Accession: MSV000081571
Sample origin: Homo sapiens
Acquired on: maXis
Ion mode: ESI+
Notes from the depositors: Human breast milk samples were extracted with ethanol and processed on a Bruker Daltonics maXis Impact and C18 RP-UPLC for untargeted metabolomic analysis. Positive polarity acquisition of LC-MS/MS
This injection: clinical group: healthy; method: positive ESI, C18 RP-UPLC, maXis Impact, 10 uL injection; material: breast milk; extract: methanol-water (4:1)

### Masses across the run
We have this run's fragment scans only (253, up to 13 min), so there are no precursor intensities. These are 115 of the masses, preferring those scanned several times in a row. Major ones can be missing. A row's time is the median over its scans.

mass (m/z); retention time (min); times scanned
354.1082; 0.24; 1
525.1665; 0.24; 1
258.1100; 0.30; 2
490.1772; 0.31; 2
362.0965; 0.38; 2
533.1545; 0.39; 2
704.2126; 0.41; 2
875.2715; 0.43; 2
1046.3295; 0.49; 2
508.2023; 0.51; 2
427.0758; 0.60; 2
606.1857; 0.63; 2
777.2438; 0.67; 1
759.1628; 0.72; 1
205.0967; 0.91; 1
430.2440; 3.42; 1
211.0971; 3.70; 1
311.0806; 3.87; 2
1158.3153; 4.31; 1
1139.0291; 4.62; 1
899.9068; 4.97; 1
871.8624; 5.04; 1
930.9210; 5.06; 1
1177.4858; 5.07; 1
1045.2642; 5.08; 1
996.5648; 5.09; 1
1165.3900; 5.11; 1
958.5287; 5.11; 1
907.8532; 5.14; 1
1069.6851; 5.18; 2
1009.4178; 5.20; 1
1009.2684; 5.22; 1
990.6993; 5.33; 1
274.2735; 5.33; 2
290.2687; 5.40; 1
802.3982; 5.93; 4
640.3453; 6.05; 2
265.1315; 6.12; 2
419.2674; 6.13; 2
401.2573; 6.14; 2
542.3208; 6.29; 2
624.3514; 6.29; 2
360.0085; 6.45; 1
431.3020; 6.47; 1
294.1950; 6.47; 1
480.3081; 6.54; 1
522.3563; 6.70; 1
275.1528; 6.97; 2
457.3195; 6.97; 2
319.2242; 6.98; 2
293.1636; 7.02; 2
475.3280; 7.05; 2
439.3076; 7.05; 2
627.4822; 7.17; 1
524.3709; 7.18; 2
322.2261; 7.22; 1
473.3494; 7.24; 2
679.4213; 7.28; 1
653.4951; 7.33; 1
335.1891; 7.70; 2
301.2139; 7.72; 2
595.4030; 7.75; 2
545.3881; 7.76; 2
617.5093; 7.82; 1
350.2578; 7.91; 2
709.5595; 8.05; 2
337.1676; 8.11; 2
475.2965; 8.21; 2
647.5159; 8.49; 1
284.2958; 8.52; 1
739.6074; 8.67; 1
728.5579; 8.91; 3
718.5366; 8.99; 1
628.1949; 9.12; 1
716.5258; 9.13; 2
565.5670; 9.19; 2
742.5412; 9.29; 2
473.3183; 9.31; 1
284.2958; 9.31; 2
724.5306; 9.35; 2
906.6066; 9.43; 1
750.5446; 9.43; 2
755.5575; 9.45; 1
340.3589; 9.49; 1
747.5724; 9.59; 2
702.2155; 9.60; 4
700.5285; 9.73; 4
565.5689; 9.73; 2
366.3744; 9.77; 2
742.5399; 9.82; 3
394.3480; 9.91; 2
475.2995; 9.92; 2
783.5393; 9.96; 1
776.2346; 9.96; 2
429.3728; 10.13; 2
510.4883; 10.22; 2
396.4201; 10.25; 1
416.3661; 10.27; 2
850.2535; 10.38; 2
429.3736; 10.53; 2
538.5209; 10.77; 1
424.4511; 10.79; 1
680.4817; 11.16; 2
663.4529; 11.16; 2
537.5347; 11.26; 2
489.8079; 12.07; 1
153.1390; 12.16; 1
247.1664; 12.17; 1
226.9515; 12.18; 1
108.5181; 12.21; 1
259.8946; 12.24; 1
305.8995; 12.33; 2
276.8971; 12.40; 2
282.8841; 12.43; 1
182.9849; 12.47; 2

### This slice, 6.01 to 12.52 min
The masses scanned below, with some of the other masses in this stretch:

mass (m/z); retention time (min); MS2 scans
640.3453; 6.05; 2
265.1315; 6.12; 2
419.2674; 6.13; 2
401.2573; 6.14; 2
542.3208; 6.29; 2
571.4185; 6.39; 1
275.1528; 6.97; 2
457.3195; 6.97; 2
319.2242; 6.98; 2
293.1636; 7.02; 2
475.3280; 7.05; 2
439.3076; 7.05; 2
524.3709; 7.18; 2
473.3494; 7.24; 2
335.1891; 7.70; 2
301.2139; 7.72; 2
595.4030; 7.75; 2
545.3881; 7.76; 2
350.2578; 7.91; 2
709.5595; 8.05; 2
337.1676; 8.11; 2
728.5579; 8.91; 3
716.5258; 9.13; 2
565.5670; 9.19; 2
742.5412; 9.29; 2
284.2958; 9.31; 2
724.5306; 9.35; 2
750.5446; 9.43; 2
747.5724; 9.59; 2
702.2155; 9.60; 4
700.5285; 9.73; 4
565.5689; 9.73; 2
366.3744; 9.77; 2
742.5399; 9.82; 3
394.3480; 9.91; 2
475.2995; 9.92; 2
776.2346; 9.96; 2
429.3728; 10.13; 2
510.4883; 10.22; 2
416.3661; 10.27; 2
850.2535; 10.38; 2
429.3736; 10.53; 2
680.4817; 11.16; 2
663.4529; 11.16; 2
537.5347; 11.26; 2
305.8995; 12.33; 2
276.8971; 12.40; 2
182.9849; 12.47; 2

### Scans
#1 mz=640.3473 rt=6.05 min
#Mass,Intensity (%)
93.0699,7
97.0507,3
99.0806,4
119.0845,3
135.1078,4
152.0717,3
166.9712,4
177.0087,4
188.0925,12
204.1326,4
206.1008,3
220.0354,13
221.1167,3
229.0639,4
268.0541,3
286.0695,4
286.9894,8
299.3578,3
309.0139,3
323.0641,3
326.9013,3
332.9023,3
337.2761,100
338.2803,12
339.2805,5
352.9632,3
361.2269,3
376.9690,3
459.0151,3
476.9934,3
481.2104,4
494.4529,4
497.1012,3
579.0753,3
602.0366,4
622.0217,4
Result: Tentative composition C29H55NO12P+. Estimated probability 0.54. Class: Glycerophospholipids.
Peak assignments: 337.2761 C21H37O3+ | 286.0695 C8H17NO8P+ | 188.0925 C8H14NO4+ | 99.0806 C6H11O+ | 93.0699 C7H9+
Chance of each structure for C29H54NO12P [M+H]+: Hexosyl LPE 18:2, CCCCCC=CCC=CCCCCCCCC(=O)OC(CO)COP(=O)(O)OCCNC1OC(CO)C(O)C(O)C1O: 15% | CCCCCC=CCC=CCCCCCCCC(=O)OCC(O)COP(=O)(O)OCCNCC1(O)OCC(O)C(O)C1O: 7% | CCCCCC=CCC=CCCCCCCCC(=O)OC(CO)COP(=O)(O)OCCNCC1(O)OCC(O)C(O)C1O: 5% | other: 73%

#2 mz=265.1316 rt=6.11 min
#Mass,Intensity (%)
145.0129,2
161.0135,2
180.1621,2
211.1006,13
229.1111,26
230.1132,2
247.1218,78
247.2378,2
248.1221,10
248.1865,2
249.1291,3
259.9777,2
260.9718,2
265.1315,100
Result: Mass differences fit H2O to 247.1218, 2 H2O to 229.1111, 3 H2O to 211.1006. Ranked ion formulas (unconfirmed): C10H22N2O4P+ 0.18. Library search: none.

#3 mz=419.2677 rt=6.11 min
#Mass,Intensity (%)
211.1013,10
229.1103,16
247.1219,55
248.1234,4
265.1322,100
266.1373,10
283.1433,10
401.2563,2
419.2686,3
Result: Ranked ion formulas (unconfirmed): C19H39N4O4S+ 0.11. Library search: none.

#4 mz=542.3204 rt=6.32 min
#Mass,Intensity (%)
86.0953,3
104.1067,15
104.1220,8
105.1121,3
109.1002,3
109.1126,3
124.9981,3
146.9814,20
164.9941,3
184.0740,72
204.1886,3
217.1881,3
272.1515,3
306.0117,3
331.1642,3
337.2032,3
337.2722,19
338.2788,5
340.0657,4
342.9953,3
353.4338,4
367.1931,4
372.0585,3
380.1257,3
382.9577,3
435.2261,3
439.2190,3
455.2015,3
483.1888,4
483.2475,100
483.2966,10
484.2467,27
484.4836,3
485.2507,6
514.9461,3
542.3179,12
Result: Probably LPC 18:2, C26H50NO7P, as [M+Na]+. Estimated probability 0.77.
Peak assignments: 542.3179 C26H50NNaO7P+ precursor | 484.2467 C22H40NNaO7P+ (C4H10 lost) | 483.2475 C23H41NaO7P+ (C3H9N lost) | 337.2722 C19H38NaO3+ | 146.9814 C2H5NaO4P+ | 104.1067 C5H14NO+

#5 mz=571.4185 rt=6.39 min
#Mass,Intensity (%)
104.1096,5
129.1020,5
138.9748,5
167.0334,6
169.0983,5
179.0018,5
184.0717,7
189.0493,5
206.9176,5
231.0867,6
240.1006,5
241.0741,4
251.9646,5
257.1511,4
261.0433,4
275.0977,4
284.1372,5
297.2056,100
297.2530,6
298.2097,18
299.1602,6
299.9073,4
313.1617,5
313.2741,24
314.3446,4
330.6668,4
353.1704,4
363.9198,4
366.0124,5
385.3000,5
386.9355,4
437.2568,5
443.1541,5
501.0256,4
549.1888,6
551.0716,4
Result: Composition C30H60NaO8+; not identified further. A better scan would help confirm this. Estimated probability 0.96.
Peak assignments: 313.2741 C19H37O3+ | 313.1617 C14H26NaO6+ | 231.0867 C10H15O6+ | 167.0334 C8H7O4+

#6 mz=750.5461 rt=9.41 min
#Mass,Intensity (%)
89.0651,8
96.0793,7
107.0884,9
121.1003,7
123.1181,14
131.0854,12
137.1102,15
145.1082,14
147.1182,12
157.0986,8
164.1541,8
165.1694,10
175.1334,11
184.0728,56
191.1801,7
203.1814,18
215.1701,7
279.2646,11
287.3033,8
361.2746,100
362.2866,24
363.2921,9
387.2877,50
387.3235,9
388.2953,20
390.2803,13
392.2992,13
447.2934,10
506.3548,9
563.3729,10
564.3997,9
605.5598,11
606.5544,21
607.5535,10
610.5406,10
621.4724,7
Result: Composition C43H77NO7P+; not identified further. Estimated probability 0.92. Class: Glycerophospholipids. A better scan would help confirm this.
Peak assignments: 390.2803 C27H36NO+ | 362.2866 C26H36N+ | 361.2746 C23H37O3+ | 191.1801 C14H23+ | 175.1334 C9H19O3+ | 147.1182 C11H15+ | 131.0854 C10H11+ | 123.1181 C9H15+

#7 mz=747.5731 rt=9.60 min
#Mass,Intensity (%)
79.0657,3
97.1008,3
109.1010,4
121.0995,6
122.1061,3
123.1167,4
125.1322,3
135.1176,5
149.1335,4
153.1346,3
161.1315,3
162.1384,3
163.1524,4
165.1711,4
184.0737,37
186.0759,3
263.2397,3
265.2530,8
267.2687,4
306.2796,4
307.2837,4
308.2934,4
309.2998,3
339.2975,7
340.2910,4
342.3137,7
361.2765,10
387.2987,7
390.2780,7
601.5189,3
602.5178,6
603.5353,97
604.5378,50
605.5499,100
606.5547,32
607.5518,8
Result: Tentative composition C41H81NO8P+. The selected precursor is its M+1 isotope peak. Estimated probability 0.73.

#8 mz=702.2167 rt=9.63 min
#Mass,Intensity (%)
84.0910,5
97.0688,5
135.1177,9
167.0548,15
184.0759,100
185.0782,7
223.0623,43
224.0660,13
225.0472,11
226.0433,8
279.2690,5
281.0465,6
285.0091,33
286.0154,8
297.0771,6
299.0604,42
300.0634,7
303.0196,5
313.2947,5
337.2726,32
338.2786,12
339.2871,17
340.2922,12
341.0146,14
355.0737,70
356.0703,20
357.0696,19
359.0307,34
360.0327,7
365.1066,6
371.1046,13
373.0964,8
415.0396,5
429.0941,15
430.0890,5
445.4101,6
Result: Reads as siloxane background ion. Estimated probability 0.95.

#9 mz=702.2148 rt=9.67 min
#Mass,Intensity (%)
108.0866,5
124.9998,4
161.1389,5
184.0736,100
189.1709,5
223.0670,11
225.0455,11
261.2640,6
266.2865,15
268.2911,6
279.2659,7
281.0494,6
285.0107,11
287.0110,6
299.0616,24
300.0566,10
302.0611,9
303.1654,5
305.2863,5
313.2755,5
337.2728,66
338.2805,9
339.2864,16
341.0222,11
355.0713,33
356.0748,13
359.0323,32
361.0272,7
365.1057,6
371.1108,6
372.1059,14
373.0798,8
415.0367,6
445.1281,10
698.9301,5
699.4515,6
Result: Reads as siloxane background ion. Estimated probability 0.95.

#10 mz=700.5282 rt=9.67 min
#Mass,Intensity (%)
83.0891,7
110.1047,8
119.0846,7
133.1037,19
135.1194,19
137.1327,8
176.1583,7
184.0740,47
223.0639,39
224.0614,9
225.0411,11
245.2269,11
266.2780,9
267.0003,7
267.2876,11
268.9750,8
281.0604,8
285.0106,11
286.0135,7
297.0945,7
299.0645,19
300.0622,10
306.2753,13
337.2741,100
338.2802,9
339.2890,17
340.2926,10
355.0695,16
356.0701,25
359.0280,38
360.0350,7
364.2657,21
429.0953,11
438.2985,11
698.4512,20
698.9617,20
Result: Tentative composition C39H75NO7P+.

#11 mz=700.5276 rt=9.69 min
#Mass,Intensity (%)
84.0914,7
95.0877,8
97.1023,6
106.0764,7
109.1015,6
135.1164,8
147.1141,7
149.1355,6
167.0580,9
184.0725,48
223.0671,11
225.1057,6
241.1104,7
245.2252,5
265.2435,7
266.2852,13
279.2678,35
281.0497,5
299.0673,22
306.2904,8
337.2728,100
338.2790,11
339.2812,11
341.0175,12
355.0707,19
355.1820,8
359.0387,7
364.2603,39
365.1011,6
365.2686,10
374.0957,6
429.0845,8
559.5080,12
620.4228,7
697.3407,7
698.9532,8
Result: Composition C39H75NO7P+; not identified further.

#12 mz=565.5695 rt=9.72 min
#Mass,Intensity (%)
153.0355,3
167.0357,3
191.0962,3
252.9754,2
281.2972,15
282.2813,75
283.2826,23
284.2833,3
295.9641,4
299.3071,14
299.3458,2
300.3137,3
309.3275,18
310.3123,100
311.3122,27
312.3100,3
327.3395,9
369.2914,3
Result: Likely N-[2-(hexadecanoylamino)ethyl]octadecanamide, CCCCCCCCCCCCCCCCCC(=O)NCCNC(=O)CCCCCCCCCCCCCCC or a close isomer (C36H72N2O2, [M+H]+). Estimated probability 0.73.
Peak assignments: 327.3395 C20H43N2O+ | 310.3123 C20H40NO+ | 309.3275 C20H41N2+ | 299.3071 C18H39N2O+ | 282.2813 C18H36NO+ | 281.2972 C18H37N2+

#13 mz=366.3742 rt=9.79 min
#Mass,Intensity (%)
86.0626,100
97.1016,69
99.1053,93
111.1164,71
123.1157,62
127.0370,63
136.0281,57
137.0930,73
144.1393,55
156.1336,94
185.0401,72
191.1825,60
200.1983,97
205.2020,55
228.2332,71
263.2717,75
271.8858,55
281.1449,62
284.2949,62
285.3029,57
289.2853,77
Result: Composition C24H48NO+; not identified further. A better scan would help confirm this.

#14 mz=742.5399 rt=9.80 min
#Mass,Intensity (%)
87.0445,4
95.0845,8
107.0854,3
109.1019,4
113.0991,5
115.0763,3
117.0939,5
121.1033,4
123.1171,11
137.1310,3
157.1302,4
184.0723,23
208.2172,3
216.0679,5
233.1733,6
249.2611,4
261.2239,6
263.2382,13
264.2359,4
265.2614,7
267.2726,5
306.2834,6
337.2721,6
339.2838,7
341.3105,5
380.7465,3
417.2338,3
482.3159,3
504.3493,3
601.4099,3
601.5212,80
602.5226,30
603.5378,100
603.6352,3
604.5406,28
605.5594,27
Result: Composition C41H77NO8P+; not identified further. Estimated probability 0.97. Class: Glycerophospholipids. A better scan would help confirm this.
Peak assignments: 603.5378 C39H71O4+ (C2H6NO4P lost) | 601.5212 C39H69O4+ (C2H8NO4P lost) | 263.2382 C18H31O+ | 123.1171 C9H15+ | 87.0445 C4H7O2+

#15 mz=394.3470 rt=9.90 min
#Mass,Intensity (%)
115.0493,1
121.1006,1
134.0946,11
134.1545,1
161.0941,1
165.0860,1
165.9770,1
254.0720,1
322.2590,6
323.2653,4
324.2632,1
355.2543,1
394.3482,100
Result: Composition C28H44N+; not identified further. A better scan would help confirm this.

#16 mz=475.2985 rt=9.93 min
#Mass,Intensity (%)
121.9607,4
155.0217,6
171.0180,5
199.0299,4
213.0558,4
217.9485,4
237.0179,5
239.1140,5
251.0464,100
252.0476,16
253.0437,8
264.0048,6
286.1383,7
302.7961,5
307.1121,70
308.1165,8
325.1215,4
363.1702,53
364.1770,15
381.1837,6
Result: Composition C28H44O4P+; not identified further. A better scan would help confirm this.

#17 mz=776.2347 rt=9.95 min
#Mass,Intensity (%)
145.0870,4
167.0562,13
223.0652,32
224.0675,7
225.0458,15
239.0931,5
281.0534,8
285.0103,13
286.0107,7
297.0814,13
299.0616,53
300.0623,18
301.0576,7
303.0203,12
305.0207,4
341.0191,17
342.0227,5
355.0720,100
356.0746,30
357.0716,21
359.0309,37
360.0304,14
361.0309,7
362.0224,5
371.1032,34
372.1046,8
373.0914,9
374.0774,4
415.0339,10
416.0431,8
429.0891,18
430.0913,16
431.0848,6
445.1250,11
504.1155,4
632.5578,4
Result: Reads as siloxane background ion. Estimated probability 0.95.

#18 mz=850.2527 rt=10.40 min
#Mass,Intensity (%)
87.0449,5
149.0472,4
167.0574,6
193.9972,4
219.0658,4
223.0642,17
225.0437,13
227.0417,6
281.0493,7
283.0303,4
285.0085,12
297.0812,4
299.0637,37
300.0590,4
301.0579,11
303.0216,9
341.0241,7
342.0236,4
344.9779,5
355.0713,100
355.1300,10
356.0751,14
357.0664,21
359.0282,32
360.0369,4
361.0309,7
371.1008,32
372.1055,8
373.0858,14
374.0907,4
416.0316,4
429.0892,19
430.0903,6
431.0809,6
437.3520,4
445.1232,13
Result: Reads as siloxane background ion. Estimated probability 0.95.

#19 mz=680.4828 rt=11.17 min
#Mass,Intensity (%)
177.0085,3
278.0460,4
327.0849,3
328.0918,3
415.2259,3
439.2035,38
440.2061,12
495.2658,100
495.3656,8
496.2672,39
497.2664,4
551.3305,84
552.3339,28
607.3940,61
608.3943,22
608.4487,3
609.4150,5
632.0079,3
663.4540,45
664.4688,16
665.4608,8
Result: Likely Tris(2,4-di-tert-butylphenyl)phosphate, CC(C)(C)c1ccc(OP(=O)(Oc2ccc(C(C)(C)C)cc2C(C)(C)C)Oc2ccc(C(C)(C)C)cc2C(C)(C)C)c(C(C)(C)C)c1 (C42H63O4P, [M+NH4]+). Estimated probability 0.80. Class: Organic phosphoric acids and derivatives.
Peak assignments: 663.4540 C42H64O4P+ (NH3 lost) | 607.3940 C38H56O4P+ (C4H11N lost) | 551.3305 C34H48O4P+ (C8H19N lost) | 495.2658 C30H40O4P+ (C12H27N lost) | 439.2035 C26H32O4P+
Chance of each structure for C42H63O4P [M+NH4]+: Tris(2,4-di-tert-butylphenyl)phosphate, CC(C)(C)c1ccc(OP(=O)(Oc2ccc(C(C)(C)C)cc2C(C)(C)C)Oc2ccc(C(C)(C)C)cc2C(C)(C)C)c(C(C)(C)C)c1: 80% | other: 20%

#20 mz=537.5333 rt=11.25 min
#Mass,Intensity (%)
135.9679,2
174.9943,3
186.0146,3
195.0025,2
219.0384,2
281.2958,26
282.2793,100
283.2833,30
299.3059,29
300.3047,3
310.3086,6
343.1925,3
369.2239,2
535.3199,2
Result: Tentatively N-[2-(hexadecanoylamino)ethyl]hexadecanamide, CCCCCCCCCCCCCCCC(=O)NCCNC(=O)CCCCCCCCCCCCCCC or a related isomer (C34H68N2O2, [M+H]+). Estimated probability 0.68.
Peak assignments: 299.3059 C18H39N2O+ | 282.2793 C18H36NO+ | 281.2958 C18H37N2+

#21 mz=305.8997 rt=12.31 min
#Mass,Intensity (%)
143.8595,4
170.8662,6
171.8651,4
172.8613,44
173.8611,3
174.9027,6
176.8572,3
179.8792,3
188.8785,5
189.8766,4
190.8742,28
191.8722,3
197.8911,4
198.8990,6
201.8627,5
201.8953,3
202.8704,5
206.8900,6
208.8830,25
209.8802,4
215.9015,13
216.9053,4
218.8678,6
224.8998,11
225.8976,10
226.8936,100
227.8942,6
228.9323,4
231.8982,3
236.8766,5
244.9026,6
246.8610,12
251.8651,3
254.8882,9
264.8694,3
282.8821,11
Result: Reads as inorganic or metal-containing ion. Estimated probability 0.80.

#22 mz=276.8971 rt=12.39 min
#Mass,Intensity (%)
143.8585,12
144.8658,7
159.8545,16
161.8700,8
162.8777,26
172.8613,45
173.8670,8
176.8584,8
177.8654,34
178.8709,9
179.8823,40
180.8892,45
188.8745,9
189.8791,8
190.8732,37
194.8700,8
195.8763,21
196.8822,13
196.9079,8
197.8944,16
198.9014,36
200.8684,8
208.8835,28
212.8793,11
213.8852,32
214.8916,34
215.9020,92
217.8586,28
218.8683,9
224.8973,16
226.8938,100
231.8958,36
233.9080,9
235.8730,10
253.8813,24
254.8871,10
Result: Reads as inorganic or metal-containing ion. Estimated probability 0.80.

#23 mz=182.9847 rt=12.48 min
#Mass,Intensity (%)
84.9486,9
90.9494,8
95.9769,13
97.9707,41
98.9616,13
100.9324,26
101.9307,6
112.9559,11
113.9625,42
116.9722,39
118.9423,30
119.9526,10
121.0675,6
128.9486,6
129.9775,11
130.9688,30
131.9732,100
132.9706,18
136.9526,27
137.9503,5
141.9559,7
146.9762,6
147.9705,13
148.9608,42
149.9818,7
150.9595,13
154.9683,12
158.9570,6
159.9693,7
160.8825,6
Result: Reads as inorganic or metal-containing ion. Estimated probability 0.80.

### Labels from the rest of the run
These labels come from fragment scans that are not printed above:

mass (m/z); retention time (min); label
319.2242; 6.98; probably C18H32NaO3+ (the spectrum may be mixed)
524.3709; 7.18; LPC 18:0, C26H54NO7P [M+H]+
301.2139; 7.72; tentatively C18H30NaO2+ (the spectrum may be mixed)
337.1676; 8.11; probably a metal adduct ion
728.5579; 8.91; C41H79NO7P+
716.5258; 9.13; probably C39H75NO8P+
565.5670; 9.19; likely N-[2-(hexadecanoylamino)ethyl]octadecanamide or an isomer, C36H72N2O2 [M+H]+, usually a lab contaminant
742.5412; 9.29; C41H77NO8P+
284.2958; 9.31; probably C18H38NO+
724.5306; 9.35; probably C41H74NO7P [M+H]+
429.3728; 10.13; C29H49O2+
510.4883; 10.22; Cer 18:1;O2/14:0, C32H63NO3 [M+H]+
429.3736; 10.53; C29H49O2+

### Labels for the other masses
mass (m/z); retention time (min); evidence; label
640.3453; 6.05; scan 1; tentatively C29H55NO12P+
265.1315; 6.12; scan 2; not assigned
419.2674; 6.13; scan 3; not assigned
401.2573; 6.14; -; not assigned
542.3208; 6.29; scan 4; likely LPC 18:2, C26H50NO7P [M+Na]+
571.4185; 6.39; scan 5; probably C30H60NaO8+
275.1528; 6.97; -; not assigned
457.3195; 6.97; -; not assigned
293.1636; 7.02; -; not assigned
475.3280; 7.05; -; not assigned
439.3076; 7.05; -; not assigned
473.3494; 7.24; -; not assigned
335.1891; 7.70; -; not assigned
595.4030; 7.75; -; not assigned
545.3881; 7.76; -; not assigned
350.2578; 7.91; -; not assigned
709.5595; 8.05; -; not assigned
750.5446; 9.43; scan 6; probably C43H77NO7P+
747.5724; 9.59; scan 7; perhaps an isotope peak of C41H81NO8P+
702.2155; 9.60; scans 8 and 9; probably a siloxane background ion
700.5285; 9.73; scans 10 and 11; tentatively C39H75NO7P+
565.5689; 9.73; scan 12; likely N-[2-(hexadecanoylamino)ethyl]octadecanamide or an isomer, C36H72N2O2 [M+H]+, usually a lab contaminant
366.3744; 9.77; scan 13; probably C24H48NO+
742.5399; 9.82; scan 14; probably C41H77NO8P+
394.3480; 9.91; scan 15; probably C28H44N+
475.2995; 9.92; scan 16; probably C28H44O4P+
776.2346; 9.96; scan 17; probably a siloxane background ion
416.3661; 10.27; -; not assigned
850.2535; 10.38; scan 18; probably a siloxane background ion
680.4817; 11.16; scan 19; likely Tris(2,4-di-tert-butylphenyl)phosphate, C42H63O4P [M+NH4]+, usually a lab contaminant
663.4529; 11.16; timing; probably [M+H]+ of the molecule that gives 680.4817 (likely Tris(2,4-di-tert-butylphenyl)phosphate), usually a lab contaminant
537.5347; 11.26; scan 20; tentatively N-[2-(hexadecanoylamino)ethyl]hexadecanamide or an isomer, C34H68N2O2 [M+H]+, usually a lab contaminant
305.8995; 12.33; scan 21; probably an inorganic or metal-containing ion
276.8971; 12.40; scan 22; probably an inorganic or metal-containing ion
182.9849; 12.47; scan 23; probably an inorganic or metal-containing ion

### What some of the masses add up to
- At 11.16 min, 2 masses probably come from one molecule, likely Tris(2,4-di-tert-butylphenyl)phosphate (C42H63O4P), usually a lab contaminant: 680.4817 [M+NH4]+ and 663.4529 [M+H]+.